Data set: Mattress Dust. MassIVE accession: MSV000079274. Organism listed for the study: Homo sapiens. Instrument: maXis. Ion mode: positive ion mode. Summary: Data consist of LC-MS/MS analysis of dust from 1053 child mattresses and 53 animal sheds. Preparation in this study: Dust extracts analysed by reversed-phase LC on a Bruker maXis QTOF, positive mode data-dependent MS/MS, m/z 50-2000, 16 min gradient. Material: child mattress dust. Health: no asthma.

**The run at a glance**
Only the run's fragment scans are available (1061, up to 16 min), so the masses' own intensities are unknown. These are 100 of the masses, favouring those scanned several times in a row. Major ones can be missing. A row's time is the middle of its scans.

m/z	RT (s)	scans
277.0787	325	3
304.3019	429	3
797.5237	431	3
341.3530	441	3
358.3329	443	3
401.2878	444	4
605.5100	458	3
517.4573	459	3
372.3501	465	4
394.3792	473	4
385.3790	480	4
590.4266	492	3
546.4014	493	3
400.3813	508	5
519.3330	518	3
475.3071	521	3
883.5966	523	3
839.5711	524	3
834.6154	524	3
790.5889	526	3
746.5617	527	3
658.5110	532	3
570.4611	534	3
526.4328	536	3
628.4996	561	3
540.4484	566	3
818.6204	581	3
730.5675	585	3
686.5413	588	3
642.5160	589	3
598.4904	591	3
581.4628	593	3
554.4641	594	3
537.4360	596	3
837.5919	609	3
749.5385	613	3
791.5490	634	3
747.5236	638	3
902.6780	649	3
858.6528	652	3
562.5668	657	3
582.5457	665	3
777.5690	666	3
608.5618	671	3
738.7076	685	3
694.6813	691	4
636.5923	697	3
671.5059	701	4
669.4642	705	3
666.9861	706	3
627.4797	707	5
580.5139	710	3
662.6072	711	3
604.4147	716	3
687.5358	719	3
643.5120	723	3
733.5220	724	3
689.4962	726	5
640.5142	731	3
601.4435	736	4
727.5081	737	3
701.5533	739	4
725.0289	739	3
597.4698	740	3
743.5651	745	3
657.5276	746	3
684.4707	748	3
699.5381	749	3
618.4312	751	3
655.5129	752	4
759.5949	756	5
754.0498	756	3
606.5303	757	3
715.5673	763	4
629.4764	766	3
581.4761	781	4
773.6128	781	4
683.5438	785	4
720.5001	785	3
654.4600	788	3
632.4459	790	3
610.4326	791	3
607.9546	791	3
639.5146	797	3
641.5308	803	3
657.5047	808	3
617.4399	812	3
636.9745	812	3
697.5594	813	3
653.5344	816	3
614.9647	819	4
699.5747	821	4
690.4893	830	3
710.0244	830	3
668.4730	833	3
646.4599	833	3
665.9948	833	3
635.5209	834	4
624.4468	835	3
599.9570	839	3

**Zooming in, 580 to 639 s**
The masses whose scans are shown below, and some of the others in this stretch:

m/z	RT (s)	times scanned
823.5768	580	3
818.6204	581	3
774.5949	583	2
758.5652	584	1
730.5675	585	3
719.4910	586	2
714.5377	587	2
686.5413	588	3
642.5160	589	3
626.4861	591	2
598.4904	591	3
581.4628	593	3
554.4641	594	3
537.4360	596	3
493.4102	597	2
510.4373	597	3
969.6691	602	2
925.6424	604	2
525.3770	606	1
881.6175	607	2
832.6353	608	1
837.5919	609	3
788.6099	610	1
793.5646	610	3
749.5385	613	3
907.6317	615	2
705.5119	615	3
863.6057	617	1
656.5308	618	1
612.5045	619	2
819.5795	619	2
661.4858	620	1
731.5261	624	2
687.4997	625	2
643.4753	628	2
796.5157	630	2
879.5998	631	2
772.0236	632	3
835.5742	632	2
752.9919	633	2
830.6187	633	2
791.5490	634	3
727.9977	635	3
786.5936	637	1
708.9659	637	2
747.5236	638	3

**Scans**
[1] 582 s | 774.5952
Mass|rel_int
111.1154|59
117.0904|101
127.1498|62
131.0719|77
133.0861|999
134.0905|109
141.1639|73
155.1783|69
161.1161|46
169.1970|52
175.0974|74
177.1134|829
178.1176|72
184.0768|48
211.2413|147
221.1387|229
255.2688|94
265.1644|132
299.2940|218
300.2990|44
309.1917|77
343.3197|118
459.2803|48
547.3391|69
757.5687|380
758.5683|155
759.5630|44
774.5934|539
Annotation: Ion C39H84NO13+, likely [M+NH4]+ of C39H80O13; structure open. Likely class: Organooxygen compounds.
Candidates for C39H80O13 [M+NH4]+, with the chance of each: CCCCCCCCCCCCCCCOCCOCCOCCOCCOCCOCCOCCOCCOCCOCCOCCOCCO: 43% | other: 57%
Peak formulas, by exact mass: 774.5934: C39H84NO13+ (precursor) | 758.5683: C38H80NO13+ loss of CH4 | 757.5687: C39H81O13+ loss of NH3 | 459.2803: C20H43O11+ | 343.3197: C21H43O3+ | 309.1917: C14H29O7+ | 299.2940: C19H39O2+ | 265.1644: C12H25O6+ | 255.2688: C17H35O+ | 221.1387: C10H21O5+ | 211.2413: C15H31+ | 184.0768: C12H10NO+ | 177.1134: C8H17O4+ | 175.0974: C8H15O4+ | 161.1161: C8H17O3+ | 155.1783: C11H23+ | 141.1639: C10H21+ | 133.0861: C6H13O3+ | 131.0719: C6H11O3+ | 127.1498: C9H19+ | 117.0904: C6H13O2+ | 111.1154: C8H15+

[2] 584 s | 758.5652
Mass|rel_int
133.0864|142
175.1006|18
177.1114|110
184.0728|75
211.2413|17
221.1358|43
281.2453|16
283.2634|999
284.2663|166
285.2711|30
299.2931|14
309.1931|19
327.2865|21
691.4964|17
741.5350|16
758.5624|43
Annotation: Likely CCCCCCCCCCCCCCCC(=O)OCCOCCOCCOCCOCCOCCOCCOCCOCCOCCOCCO or a close isomer (C38H76O13, [M+NH4]+). Likely class: Fatty Acyls.
Peak formulas, by exact mass: 758.5624: C38H80NO13+ (precursor) | 283.2634: C18H35O2+ | 221.1358: C10H21O5+ | 177.1114: C8H17O4+ | 133.0864: C6H13O3+

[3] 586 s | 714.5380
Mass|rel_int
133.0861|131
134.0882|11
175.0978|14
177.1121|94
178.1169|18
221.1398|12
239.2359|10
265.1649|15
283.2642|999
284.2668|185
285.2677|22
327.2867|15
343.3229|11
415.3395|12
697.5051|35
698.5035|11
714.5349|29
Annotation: Likely CCCCCCCCCCCCCCCC(=O)OCCOCCOCCOCCOCCOCCOCCOCCOCCOCCO or a close isomer (C36H72O12, [M+NH4]+). Likely class: Fatty Acyls.
Peak formulas, by exact mass: 714.5349: C36H76NO12+ (precursor) | 283.2642: C18H35O2+ | 177.1121: C8H17O4+ | 133.0861: C6H13O3+

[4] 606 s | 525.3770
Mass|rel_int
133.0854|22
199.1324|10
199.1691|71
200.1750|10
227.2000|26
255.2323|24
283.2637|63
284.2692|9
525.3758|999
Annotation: Formula candidates: C30H53O7+ 0.43. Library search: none.

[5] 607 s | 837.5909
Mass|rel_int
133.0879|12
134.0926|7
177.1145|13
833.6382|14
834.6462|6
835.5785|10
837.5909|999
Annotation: Ion formula probably C42H86NaO14+. This ion alone may not settle the call.

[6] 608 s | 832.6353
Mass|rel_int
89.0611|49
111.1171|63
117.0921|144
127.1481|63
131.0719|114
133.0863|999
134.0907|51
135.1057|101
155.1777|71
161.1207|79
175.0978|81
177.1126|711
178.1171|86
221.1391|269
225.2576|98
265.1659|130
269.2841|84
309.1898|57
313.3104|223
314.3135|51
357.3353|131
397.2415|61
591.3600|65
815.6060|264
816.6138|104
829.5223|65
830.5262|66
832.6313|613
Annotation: Ion C42H90NO14+, likely [M+NH4]+ of C42H86O14; structure open.
Candidates for C42H86O14 [M+NH4]+, with the chance of each: CCCCCCCCCCCCCCCCOCCOCCOCCOCCOCCOCCOCCOCCOCCOCCOCCOCCOCCO: 26% | other: 74%
Peak formulas, by exact mass: 832.6313: C42H90NO14+ (precursor) | 815.6060: C42H87O14+ loss of NH3 | 591.3600: C26H55O14+ | 357.3353: C22H45O3+ | 313.3104: C20H41O2+ | 309.1898: C14H29O7+ | 269.2841: C18H37O+ | 265.1659: C12H25O6+ | 225.2576: C16H33+ | 221.1391: C10H21O5+ | 177.1126: C8H17O4+ | 175.0978: C8H15O4+ | 155.1777: C11H23+ | 133.0863: C6H13O3+ | 131.0719: C6H11O3+ | 127.1481: C9H19+ | 117.0921: C6H13O2+ | 111.1171: C8H15+ | 89.0611: C4H9O2+

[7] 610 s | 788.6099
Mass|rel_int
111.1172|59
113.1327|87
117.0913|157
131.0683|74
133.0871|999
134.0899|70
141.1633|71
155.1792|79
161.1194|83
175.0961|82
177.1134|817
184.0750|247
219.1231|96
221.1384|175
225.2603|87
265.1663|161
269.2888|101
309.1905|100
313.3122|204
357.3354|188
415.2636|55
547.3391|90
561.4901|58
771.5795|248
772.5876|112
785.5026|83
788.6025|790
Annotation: Ion formula C40H86NO13+; adduct and structure open. Likely class: Organooxygen compounds.
Peak formulas, by exact mass: 788.6025: C40H86NO13+ (precursor) | 771.5795: C40H83O13+ loss of NH3 | 357.3354: C22H45O3+ | 313.3122: C20H41O2+ | 309.1905: C14H29O7+ | 265.1663: C12H25O6+ | 221.1384: C10H21O5+ | 219.1231: C10H19O5+ | 184.0750: C12H10NO+ | 177.1134: C8H17O4+ | 175.0961: C8H15O4+ | 155.1792: C11H23+ | 141.1633: C10H21+ | 133.0871: C6H13O3+ | 131.0683: C6H11O3+ | 117.0913: C6H13O2+ | 113.1327: C8H17+ | 111.1172: C8H15+

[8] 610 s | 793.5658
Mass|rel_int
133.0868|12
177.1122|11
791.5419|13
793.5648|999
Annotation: Ion formula probably C40H82NaO13+.
Candidates for C40H82O13 [M+Na]+, with the chance of each: CCCCCCCCCCCCCCCCOCCOCCOCCOCCOCCOCCOCCOCCOCCOCCOCCOCCO: 36% | other: 64%
Peak formulas, by exact mass: 793.5648: C40H82NaO13+ (precursor) | 177.1122: C8H17O4+ | 133.0868: C6H13O3+

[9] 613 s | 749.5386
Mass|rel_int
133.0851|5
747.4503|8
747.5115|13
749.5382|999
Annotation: Ion formula C38H78NaO12+; adduct and structure open. This ion alone may not settle the call.

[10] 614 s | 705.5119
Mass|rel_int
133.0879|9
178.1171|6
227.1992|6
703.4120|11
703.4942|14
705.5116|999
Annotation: Ion formula C36H74NaO11+; adduct and structure open. This ion alone may not settle the call.

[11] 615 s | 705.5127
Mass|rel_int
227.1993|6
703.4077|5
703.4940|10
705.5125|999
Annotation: Ion formula C36H74NaO11+; adduct and structure open. This ion alone may not settle the call.

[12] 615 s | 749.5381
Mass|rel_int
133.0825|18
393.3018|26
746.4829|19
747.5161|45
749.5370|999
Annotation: Ion formula probably C38H78NaO12+. This ion alone may not settle the call.

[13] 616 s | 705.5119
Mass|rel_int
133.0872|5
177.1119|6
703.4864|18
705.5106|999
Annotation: Ion formula C36H74NaO11+; adduct and structure open. This ion alone may not settle the call.

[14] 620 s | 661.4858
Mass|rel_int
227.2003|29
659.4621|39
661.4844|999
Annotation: Ion formula C34H70NaO10+; adduct and structure open. This ion alone may not settle the call.

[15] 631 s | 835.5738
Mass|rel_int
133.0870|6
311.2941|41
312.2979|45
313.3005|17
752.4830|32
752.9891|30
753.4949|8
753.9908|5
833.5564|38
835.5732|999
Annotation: Ion C42H84NaO14+, likely [M+Na]+ of C42H84O14; structure open.

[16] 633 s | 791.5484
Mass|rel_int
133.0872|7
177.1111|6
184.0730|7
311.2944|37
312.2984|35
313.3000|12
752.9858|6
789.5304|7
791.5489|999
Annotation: [M+Na]+ of C40H80O13; a weak lead is CCCCCCCCCCCCCCCCCC(=O)OCCOCCOCCOCCOCCOCCOCCOCCOCCOCCOCCO or something close to it. This ion alone may not settle the call.
Peak formulas, by exact mass: 791.5489: C40H80NaO13+ (precursor) | 311.2944: C20H39O2+ | 177.1111: C8H17O4+ | 133.0872: C6H13O3+

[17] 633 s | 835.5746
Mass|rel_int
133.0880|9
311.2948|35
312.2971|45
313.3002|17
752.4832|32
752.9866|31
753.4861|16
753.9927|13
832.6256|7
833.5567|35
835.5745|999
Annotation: Ion formula probably C42H84NaO14+. This scan alone may not settle the call.

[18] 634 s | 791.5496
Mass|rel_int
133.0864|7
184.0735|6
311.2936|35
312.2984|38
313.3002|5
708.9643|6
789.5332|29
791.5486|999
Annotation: [M+Na]+ of C40H80O13; a weak lead is CCCCCCCCCCCCCCCCCC(=O)OCCOCCOCCOCCOCCOCCOCCOCCOCCOCCOCCO or something close to it. This ion alone may not settle the call.
Peak formulas, by exact mass: 791.5486: C40H80NaO13+ (precursor) | 311.2936: C20H39O2+ | 133.0864: C6H13O3+

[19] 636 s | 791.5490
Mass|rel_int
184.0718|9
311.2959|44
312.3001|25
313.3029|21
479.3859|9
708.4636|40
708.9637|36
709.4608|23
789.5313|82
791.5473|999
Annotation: Ion formula C40H80NaO13+; adduct and structure open. This ion alone may not settle the call.

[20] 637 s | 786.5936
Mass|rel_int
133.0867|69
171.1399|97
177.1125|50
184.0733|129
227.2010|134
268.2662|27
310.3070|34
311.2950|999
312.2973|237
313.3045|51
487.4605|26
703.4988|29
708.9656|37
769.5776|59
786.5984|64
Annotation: Elutes with scan 16, and together they fit one molecule, C40H80O13, as [M+Na]+ there and [M+NH4]+ here. [M+NH4]+ of C40H80O13; a weak lead is CCCCCCCCCCCCCCCCCC(=O)OCCOCCOCCOCCOCCOCCOCCOCCOCCOCCOCCO or something close to it.
Peak formulas, by exact mass: 786.5984: C40H84NO13+ (precursor) | 311.2950: C20H39O2+ | 227.2010: C14H27O2+ | 177.1125: C8H17O4+ | 171.1399: C10H19O2+ | 133.0867: C6H13O3+

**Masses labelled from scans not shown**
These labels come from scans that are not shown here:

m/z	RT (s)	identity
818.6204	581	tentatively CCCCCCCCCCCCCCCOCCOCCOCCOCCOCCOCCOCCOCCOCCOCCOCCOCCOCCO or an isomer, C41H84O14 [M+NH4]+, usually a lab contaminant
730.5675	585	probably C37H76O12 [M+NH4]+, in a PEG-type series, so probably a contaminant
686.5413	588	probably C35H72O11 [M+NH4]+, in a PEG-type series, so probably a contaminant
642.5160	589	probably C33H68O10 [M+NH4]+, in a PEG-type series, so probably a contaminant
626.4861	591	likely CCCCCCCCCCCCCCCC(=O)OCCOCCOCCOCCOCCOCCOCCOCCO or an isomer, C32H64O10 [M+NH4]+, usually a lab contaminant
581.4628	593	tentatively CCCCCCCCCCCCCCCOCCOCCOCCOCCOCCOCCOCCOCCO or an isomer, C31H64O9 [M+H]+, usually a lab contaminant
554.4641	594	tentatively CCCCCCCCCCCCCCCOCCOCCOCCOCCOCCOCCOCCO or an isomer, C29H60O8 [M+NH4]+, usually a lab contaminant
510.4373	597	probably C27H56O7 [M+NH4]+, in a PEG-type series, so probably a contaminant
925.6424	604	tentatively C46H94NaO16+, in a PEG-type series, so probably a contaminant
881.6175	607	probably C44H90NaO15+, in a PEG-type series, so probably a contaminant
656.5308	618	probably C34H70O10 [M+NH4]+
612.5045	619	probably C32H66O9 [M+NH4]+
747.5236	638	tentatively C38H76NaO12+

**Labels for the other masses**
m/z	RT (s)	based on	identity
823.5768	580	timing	probably [M+Na]+ of the molecule that gives 818.6204 (C41H84O14), usually a lab contaminant
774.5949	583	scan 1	probably C39H80O13 [M+NH4]+, in a PEG-type series, so probably a contaminant
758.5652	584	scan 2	likely CCCCCCCCCCCCCCCC(=O)OCCOCCOCCOCCOCCOCCOCCOCCOCCOCCOCCO or an isomer, C38H76O13 [M+NH4]+, usually a lab contaminant
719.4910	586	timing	probably [M+Na]+ of the molecule that gives 714.5377 (C36H72O12), usually a lab contaminant
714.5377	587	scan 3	likely CCCCCCCCCCCCCCCC(=O)OCCOCCOCCOCCOCCOCCOCCOCCOCCOCCO or an isomer, C36H72O12 [M+NH4]+, usually a lab contaminant
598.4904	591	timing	probably [M+NH4]+ of the molecule that gives 581.4628 (tentatively CCCCCCCCCCCCCCCOCCOCCOCCOCCOCCOCCOCCOCCO or an isomer), usually a lab contaminant
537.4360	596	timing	probably [M+H]+ of the molecule that gives 554.4641 (tentatively CCCCCCCCCCCCCCCOCCOCCOCCOCCOCCOCCOCCO or an isomer), usually a lab contaminant
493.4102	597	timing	probably [M+H]+ of the molecule that gives 510.4373 (C27H56O7), in a PEG-type series, so probably a contaminant
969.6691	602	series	likely a PEG-type polymer or detergent, one of a series with steps of C2H4O
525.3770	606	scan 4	unknown
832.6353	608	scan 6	probably C42H86O14 [M+NH4]+
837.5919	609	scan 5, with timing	probably [M+Na]+ of the molecule that gives 832.6353 (C42H86O14)
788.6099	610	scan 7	C40H86NO13+
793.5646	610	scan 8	tentatively C40H82NaO13+, in a PEG-type series, so probably a contaminant
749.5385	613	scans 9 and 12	probably C38H78NaO12+, in a PEG-type series, so probably a contaminant
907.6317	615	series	likely a PEG-type polymer or detergent, one of a series with steps of C2H4O
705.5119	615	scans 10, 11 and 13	probably C36H74NaO11+, in a PEG-type series, so probably a contaminant
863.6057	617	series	likely a PEG-type polymer or detergent, one of a series with steps of C2H4O
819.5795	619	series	likely a PEG-type polymer or detergent, one of a series with steps of C2H4O
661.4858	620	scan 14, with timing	probably [M+Na]+ of the molecule that gives 656.5308 (C34H70O10)
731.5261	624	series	likely a PEG-type polymer or detergent, one of a series with steps of C2H4O
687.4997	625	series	likely a PEG-type polymer or detergent, one of a series with steps of C2H4O
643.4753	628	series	likely a PEG-type polymer or detergent, one of a series with steps of C2H4O
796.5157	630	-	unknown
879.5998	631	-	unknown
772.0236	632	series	likely a PEG-type polymer or detergent, one of a series with steps of C2H4O
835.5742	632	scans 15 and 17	probably C42H84O14 [M+Na]+
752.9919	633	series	likely a PEG-type polymer or detergent, one of a series with steps of C2H4O
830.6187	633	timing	probably [M+NH4]+ of the molecule that gives 835.5742 (C42H84O14)
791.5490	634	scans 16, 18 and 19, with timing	probably [M+Na]+ of the molecule that gives 786.5936 (C40H80O13), usually a lab contaminant
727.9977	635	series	likely a PEG-type polymer or detergent, one of a series with steps of C2H4O
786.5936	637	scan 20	tentatively CCCCCCCCCCCCCCCCCC(=O)OCCOCCOCCOCCOCCOCCOCCOCCOCCOCCOCCO or an isomer, C40H80O13 [M+NH4]+, usually a lab contaminant
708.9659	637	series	likely a PEG-type polymer or detergent, one of a series with steps of C2H4O

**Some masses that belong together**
- At 581 s, 2 masses probably come from one molecule, tentatively CCCCCCCCCCCCCCCOCCOCCOCCOCCOCCOCCOCCOCCOCCOCCOCCOCCOCCO or an isomer (C41H84O14), usually a lab contaminant: 818.6204 [M+NH4]+ and 823.5768 [M+Na]+.
- At 587 s, 2 masses probably come from one molecule, likely CCCCCCCCCCCCCCCC(=O)OCCOCCOCCOCCOCCOCCOCCOCCOCCOCCO or an isomer (C36H72O12), usually a lab contaminant: 714.5377 [M+NH4]+ and 719.4910 [M+Na]+.
- At 593 s, 2 masses probably come from one molecule, tentatively CCCCCCCCCCCCCCCOCCOCCOCCOCCOCCOCCOCCOCCO or an isomer (C31H64O9), usually a lab contaminant: 581.4628 [M+H]+ and 598.4904 [M+NH4]+.
- At 594 s, 2 masses probably come from one molecule, tentatively CCCCCCCCCCCCCCCOCCOCCOCCOCCOCCOCCOCCO or an isomer (C29H60O8), usually a lab contaminant: 554.4641 [M+NH4]+ and 537.4360 [M+H]+.
- At 597 s, 2 masses probably come from one molecule, C27H56O7, in a PEG-type series, so probably a contaminant: 510.4373 [M+NH4]+ and 493.4102 [M+H]+.
- At 608 s, 2 masses probably come from one molecule, C42H86O14: 832.6353 [M+NH4]+ and 837.5919 [M+Na]+.
- At 618 s, 2 masses probably come from one molecule, C34H70O10: 656.5308 [M+NH4]+ and 661.4858 [M+Na]+.
- At 632 s, 2 masses probably come from one molecule, C42H84O14: 835.5742 [M+Na]+ and 830.6187 [M+NH4]+.
- At 637 s, 2 masses probably come from one molecule, tentatively CCCCCCCCCCCCCCCCCC(=O)OCCOCCOCCOCCOCCOCCOCCOCCOCCOCCOCCO or an isomer (C40H80O13), usually a lab contaminant: 786.5936 [M+NH4]+ and 791.5490 [M+Na]+.